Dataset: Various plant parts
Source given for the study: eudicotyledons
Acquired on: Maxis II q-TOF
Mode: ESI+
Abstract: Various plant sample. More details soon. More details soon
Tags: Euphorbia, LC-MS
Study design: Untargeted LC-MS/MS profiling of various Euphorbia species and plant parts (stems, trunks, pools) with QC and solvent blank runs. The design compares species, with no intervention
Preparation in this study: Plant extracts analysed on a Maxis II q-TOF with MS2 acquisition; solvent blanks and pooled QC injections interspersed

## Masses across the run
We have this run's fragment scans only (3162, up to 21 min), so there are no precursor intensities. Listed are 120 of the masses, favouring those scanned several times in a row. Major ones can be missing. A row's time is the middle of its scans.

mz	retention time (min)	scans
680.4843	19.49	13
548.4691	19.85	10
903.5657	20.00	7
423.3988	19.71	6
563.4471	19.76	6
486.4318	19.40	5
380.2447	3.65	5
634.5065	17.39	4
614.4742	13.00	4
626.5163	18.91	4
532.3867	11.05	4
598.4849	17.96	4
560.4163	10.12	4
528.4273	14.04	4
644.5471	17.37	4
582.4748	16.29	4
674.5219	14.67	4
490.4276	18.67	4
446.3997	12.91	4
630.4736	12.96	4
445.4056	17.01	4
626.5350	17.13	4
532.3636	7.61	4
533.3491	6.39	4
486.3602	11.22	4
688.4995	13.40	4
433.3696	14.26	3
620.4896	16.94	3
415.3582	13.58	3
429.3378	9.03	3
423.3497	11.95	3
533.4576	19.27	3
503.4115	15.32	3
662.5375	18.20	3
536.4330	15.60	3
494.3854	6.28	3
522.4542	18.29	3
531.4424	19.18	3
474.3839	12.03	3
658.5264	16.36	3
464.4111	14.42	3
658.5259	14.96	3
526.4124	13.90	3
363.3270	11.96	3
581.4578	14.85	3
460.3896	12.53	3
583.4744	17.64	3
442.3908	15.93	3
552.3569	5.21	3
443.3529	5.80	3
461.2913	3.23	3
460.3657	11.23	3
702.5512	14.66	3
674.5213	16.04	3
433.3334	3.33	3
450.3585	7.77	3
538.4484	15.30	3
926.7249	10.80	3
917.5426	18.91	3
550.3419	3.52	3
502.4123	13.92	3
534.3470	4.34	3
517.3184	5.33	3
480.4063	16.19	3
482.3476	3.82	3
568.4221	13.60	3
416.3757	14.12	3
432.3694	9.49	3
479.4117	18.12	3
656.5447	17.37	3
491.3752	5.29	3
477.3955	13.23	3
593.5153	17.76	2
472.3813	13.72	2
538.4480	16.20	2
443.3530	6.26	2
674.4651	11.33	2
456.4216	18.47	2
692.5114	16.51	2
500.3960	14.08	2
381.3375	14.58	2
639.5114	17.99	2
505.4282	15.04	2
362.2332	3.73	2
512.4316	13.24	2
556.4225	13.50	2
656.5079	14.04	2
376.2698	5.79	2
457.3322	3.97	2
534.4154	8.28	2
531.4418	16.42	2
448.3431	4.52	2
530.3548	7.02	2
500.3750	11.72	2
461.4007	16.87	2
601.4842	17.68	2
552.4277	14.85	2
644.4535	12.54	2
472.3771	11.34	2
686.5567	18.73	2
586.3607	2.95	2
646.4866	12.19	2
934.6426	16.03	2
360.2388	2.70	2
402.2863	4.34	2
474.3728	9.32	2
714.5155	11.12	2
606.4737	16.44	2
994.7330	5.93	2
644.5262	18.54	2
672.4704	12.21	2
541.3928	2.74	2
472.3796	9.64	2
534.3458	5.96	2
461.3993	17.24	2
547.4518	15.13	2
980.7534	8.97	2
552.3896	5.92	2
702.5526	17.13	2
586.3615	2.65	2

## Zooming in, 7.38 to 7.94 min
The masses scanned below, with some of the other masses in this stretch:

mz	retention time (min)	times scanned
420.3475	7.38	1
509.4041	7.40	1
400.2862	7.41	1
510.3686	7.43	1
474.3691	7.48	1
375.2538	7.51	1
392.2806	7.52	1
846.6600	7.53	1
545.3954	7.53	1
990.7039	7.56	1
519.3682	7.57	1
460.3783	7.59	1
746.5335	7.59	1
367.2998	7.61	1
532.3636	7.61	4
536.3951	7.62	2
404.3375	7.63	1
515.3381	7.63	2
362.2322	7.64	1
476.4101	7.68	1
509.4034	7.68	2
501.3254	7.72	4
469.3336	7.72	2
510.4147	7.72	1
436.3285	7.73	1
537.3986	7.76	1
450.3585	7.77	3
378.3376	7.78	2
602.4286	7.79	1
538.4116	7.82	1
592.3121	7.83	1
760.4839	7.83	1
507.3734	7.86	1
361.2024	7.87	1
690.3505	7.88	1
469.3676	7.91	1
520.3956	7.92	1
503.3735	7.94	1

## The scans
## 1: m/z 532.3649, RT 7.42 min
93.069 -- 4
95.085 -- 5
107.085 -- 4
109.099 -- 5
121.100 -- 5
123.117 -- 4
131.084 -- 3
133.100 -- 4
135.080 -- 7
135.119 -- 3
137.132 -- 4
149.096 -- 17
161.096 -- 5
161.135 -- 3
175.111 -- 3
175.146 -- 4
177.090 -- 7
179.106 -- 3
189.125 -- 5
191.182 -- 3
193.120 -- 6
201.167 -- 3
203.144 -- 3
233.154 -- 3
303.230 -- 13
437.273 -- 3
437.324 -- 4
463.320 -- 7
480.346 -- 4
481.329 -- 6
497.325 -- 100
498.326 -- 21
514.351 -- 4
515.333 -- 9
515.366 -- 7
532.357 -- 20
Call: Tentative composition C31H50NO6+. Estimated probability 0.56.
Peaks: 497.325 C31H45O5+ (H2O + NH3 lost); 161.096 C11H13O+; 149.096 C10H13O+; 107.085 C8H11+; 95.085 C7H11+

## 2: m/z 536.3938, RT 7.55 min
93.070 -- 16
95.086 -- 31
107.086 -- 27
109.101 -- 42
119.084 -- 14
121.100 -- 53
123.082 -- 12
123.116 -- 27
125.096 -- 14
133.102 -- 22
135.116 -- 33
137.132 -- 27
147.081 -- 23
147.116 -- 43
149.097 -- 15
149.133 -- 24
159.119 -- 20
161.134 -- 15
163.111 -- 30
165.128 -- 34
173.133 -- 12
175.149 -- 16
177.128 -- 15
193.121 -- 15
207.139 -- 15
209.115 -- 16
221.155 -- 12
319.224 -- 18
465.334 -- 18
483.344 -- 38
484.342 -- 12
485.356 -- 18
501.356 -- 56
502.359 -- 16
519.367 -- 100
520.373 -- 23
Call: C29H55NNaO6+ fits the precursor's mass; [M+Na]+ of C29H55NO6. Structure not assigned.
Peaks: 519.367 C29H52NaO6+ (NH3 lost); 319.224 C18H32NaO3+; 221.155 C14H21O2+; 209.115 C10H18NaO3+; 207.139 C13H19O2+; 193.121 C10H18NaO2+; 177.128 C12H17O+; 173.133 C13H17+; 165.128 C11H17O+; 163.111 C9H16NaO+; 149.097 C10H13O+; 147.081 C10H11O+; 125.096 C8H13O+; 123.082 C8H11O+; 109.101 C8H13+; 107.086 C8H11+; 95.086 C7H11+; 93.070 C7H9+

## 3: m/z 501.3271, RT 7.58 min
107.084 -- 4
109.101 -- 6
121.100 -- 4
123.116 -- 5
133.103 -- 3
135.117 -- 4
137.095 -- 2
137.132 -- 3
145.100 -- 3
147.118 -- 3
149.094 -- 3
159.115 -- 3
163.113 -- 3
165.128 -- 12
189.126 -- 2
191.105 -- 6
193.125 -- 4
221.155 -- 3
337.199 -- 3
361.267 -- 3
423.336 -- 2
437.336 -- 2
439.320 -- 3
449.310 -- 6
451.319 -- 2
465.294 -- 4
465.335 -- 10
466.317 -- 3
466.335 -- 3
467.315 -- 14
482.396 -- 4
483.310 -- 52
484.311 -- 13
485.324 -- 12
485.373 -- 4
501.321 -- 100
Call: Low-mass fragments fit 163.113 C11H15O+. No confident formula. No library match.

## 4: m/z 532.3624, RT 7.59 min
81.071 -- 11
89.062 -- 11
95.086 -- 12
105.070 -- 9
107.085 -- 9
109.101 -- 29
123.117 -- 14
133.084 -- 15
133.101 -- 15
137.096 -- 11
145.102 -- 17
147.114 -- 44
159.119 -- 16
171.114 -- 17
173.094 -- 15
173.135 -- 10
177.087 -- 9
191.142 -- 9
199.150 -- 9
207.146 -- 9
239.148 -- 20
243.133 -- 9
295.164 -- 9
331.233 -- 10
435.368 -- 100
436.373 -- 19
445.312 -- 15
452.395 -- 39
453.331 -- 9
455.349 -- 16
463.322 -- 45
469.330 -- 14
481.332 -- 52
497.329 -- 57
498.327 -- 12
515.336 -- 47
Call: Neutral losses: NH3 to 515.336, HPO3 to 452.395. Low-mass fragments fit 145.102 C11H13+, 109.101 C8H13+, 105.070 C8H9+, 95.086 C7H11+, 81.071 C6H9+. No confident formula. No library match.

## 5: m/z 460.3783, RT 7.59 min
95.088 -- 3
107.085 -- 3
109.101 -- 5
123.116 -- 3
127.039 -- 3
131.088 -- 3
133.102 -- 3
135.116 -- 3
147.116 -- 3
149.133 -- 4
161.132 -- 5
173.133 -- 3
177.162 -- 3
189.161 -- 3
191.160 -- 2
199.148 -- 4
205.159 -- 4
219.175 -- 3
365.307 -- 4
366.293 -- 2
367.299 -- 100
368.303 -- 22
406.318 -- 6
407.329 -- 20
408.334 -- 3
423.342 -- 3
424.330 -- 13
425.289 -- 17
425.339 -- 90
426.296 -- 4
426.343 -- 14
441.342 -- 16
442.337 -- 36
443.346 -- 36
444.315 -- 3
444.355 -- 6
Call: C29H50NO3+; most likely C29H46O3 as [M+NH4]+. No structure assigned.

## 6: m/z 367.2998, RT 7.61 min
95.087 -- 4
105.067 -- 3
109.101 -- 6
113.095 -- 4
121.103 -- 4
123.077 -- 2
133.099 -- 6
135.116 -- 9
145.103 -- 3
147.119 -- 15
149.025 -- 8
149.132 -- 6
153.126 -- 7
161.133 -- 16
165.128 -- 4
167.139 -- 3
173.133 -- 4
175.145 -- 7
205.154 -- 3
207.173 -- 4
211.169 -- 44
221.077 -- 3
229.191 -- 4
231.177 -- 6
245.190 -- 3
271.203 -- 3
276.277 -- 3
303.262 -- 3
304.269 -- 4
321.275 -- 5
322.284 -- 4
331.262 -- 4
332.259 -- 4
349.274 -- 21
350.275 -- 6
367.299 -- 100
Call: Low-mass fragments fit 173.133 C13H17+, 109.101 C8H13+, 95.087 C7H11+. No confident formula. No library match.

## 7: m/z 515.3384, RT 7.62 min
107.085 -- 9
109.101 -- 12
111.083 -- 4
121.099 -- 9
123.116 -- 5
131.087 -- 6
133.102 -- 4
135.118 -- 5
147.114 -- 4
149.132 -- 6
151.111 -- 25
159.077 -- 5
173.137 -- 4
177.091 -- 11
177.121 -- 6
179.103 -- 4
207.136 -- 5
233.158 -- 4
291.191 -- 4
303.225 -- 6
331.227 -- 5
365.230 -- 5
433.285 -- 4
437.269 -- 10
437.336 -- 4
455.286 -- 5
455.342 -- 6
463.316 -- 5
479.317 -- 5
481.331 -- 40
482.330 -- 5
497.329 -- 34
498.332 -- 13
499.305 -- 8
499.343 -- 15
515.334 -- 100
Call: Neutral losses: H2O to 497.329, 2 H2O to 479.317. Low-mass fragments fit 131.087 C10H11+, 109.101 C8H13+, 107.085 C8H11+. No confident formula. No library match.

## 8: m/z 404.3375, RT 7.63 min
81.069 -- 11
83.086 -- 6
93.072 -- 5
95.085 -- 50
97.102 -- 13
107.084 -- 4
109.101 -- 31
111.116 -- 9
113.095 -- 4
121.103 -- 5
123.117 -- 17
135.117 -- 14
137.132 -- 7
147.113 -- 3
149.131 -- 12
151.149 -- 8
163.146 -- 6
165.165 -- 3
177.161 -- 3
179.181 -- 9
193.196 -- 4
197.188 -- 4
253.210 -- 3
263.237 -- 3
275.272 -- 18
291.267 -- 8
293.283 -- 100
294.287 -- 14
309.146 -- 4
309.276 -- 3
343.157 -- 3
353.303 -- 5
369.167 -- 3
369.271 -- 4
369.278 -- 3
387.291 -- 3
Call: Low-mass fragments fit 151.149 C11H19+, 97.102 C7H13+, 83.086 C6H11+. No confident formula. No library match.

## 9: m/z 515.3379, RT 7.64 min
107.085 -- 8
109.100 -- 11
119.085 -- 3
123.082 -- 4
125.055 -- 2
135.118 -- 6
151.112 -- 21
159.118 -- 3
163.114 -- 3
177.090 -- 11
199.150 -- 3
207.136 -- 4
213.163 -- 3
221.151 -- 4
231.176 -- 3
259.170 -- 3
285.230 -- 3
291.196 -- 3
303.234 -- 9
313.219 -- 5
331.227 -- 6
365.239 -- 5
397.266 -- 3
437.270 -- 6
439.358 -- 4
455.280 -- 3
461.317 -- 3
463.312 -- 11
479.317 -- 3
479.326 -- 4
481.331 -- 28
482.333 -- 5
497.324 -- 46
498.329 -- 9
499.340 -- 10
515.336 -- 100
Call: Low-mass fragments fit 123.082 C8H11O+, 119.085 C9H11+. Ranked ion formulas (unconfirmed): C29H48NaO6+, score 0.32. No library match.

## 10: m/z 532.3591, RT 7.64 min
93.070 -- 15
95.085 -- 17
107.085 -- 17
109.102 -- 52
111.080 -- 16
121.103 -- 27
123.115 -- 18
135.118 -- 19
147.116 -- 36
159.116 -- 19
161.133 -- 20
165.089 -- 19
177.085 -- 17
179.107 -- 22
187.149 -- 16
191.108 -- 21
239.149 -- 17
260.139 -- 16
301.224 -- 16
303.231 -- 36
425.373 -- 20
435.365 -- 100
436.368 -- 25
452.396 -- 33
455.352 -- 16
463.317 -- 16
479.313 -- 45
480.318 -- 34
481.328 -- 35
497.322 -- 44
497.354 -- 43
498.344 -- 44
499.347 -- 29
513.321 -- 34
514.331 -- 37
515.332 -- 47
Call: Neutral losses: NH3 to 515.332, H2O + NH3 to 497.322. Low-mass fragments fit 109.102 C8H13+, 93.070 C7H9+. No confident formula. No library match.

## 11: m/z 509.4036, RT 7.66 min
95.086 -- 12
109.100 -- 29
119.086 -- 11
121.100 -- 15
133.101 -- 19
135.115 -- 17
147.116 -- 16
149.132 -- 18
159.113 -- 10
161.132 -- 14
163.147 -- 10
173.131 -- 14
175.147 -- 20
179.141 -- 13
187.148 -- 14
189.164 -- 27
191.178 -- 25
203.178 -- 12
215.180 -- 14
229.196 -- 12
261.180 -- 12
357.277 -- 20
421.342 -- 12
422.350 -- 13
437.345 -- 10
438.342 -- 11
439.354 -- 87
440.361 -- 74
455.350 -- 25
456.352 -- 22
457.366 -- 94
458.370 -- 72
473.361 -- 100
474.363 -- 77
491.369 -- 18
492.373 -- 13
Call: Tentative composition C30H54NO5+. What was isolated is the M+1 isotope of that ion.

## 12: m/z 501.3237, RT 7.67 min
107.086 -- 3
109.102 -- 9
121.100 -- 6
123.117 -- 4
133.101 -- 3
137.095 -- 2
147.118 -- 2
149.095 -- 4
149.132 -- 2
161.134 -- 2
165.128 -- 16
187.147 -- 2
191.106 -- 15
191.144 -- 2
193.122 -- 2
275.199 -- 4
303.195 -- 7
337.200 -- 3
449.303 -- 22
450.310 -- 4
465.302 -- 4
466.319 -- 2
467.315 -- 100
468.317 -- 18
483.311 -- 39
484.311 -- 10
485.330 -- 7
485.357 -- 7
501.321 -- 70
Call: Tentative composition C30H45O6+.

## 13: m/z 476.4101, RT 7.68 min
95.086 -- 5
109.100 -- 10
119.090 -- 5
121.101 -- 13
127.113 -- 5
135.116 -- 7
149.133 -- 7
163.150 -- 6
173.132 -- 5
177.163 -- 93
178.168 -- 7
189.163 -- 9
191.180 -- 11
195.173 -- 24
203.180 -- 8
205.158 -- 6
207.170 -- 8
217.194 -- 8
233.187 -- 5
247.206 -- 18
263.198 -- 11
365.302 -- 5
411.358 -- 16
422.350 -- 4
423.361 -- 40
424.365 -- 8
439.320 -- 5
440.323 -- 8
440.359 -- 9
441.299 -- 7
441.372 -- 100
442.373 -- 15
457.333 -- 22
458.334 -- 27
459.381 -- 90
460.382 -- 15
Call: Tentative composition C30H54NO3+. This scan alone may not settle the call.

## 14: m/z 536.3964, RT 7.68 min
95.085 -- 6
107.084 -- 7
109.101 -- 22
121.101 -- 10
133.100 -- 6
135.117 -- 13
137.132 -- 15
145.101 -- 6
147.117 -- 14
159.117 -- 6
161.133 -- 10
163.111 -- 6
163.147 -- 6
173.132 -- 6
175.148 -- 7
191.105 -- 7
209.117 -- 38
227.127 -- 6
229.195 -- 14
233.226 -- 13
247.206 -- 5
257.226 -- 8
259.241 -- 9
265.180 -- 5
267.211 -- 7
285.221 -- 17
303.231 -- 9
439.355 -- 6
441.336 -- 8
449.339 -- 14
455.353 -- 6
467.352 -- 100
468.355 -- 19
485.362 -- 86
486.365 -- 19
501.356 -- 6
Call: Tentative composition C31H54NO6+.

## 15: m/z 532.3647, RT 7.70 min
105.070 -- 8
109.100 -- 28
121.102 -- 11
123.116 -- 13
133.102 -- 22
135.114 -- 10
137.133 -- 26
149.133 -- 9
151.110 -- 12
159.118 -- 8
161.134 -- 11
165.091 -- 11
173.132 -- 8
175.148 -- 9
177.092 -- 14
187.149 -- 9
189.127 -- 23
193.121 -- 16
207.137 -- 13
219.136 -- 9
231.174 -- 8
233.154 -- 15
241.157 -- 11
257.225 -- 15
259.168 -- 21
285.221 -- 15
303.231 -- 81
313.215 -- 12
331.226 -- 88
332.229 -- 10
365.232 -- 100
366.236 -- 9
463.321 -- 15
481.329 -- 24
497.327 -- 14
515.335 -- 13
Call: Tentative composition C31H50NO6+. Estimated probability 0.54.
Peaks: 497.327 C31H45O5+ (H2O + NH3 lost); 365.232 C21H33O5+; 331.226 C21H31O3+; 285.221 C20H29O+; 233.154 C15H21O2+; 231.174 C16H23O+; 207.137 C13H19O2+; 189.127 C13H17O+; 187.149 C14H19+; 177.092 C11H13O2+; 173.132 C13H17+; 165.091 C10H13O2+; 137.133 C10H17+; 105.070 C8H9+

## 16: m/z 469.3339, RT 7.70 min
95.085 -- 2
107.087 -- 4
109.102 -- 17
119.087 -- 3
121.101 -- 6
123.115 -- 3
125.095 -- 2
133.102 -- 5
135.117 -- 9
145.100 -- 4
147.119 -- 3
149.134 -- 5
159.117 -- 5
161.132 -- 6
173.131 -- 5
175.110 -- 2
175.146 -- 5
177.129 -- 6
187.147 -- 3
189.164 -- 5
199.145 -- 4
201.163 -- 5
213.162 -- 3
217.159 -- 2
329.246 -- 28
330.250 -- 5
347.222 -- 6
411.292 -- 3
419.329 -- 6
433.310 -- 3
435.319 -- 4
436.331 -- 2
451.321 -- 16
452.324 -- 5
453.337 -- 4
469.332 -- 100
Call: The ion is C30H45O4+.

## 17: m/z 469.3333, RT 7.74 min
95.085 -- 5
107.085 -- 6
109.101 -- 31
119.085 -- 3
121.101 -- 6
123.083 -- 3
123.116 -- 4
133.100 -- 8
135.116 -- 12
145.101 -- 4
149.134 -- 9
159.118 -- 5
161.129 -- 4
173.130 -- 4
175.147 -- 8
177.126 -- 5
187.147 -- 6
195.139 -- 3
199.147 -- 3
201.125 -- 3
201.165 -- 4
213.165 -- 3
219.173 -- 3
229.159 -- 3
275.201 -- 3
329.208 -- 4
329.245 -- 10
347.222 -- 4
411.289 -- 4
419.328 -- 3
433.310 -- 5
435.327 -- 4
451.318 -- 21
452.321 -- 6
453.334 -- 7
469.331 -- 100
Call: The ion is C30H45O4+. This scan alone may not settle the call.

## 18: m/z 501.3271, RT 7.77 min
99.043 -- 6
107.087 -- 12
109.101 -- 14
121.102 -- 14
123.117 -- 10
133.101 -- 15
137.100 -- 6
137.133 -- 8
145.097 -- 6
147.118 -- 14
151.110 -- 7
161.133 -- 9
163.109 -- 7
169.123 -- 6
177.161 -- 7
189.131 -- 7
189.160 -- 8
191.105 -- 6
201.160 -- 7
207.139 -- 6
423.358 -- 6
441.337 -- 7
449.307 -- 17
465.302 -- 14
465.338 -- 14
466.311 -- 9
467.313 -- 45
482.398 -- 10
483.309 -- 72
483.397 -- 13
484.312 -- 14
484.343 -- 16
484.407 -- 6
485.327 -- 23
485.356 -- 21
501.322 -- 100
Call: Low-mass fragments fit 145.097 C6H13N2O2+, 137.133 C10H17+, 107.087 C8H11+. No confident formula. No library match.

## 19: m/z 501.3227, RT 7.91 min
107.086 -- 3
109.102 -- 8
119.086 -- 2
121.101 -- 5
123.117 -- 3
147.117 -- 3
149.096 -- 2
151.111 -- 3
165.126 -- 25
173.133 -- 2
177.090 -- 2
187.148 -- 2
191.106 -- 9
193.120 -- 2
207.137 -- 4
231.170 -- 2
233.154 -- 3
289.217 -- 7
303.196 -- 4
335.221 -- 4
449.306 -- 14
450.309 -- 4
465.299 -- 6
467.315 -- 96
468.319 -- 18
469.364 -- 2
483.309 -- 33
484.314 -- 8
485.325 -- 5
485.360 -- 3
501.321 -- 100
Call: Tentative composition C30H45O6+.

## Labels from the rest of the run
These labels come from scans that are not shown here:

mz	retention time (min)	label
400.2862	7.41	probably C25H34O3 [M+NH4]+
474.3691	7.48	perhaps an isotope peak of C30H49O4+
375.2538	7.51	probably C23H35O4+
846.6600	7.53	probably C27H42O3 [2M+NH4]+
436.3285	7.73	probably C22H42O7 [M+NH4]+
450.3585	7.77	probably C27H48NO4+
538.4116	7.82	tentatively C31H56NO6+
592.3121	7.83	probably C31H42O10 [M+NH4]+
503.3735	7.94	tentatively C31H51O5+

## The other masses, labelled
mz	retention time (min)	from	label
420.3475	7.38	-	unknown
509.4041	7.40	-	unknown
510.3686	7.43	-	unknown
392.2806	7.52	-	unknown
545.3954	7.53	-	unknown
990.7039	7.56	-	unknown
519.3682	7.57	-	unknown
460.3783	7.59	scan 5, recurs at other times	probably C29H46O3 [M+NH4]+ (perhaps background, or a peak's tail)
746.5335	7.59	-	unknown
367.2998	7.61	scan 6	unknown
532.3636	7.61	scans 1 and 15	tentatively C31H50NO6+
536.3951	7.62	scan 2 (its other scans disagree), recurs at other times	probably C29H55NO6 [M+Na]+ (perhaps background, or a peak's tail)
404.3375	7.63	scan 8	unknown
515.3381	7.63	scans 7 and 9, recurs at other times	unknown (perhaps background, or a peak's tail)
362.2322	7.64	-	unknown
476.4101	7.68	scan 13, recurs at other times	tentatively C30H54NO3+ (perhaps background, or a peak's tail)
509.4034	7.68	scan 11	perhaps an isotope peak of C30H54NO5+
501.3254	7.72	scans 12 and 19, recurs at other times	tentatively C30H45O6+ (perhaps background, or a peak's tail)
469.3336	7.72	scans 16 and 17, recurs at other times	probably C30H45O4+ (perhaps background, or a peak's tail)
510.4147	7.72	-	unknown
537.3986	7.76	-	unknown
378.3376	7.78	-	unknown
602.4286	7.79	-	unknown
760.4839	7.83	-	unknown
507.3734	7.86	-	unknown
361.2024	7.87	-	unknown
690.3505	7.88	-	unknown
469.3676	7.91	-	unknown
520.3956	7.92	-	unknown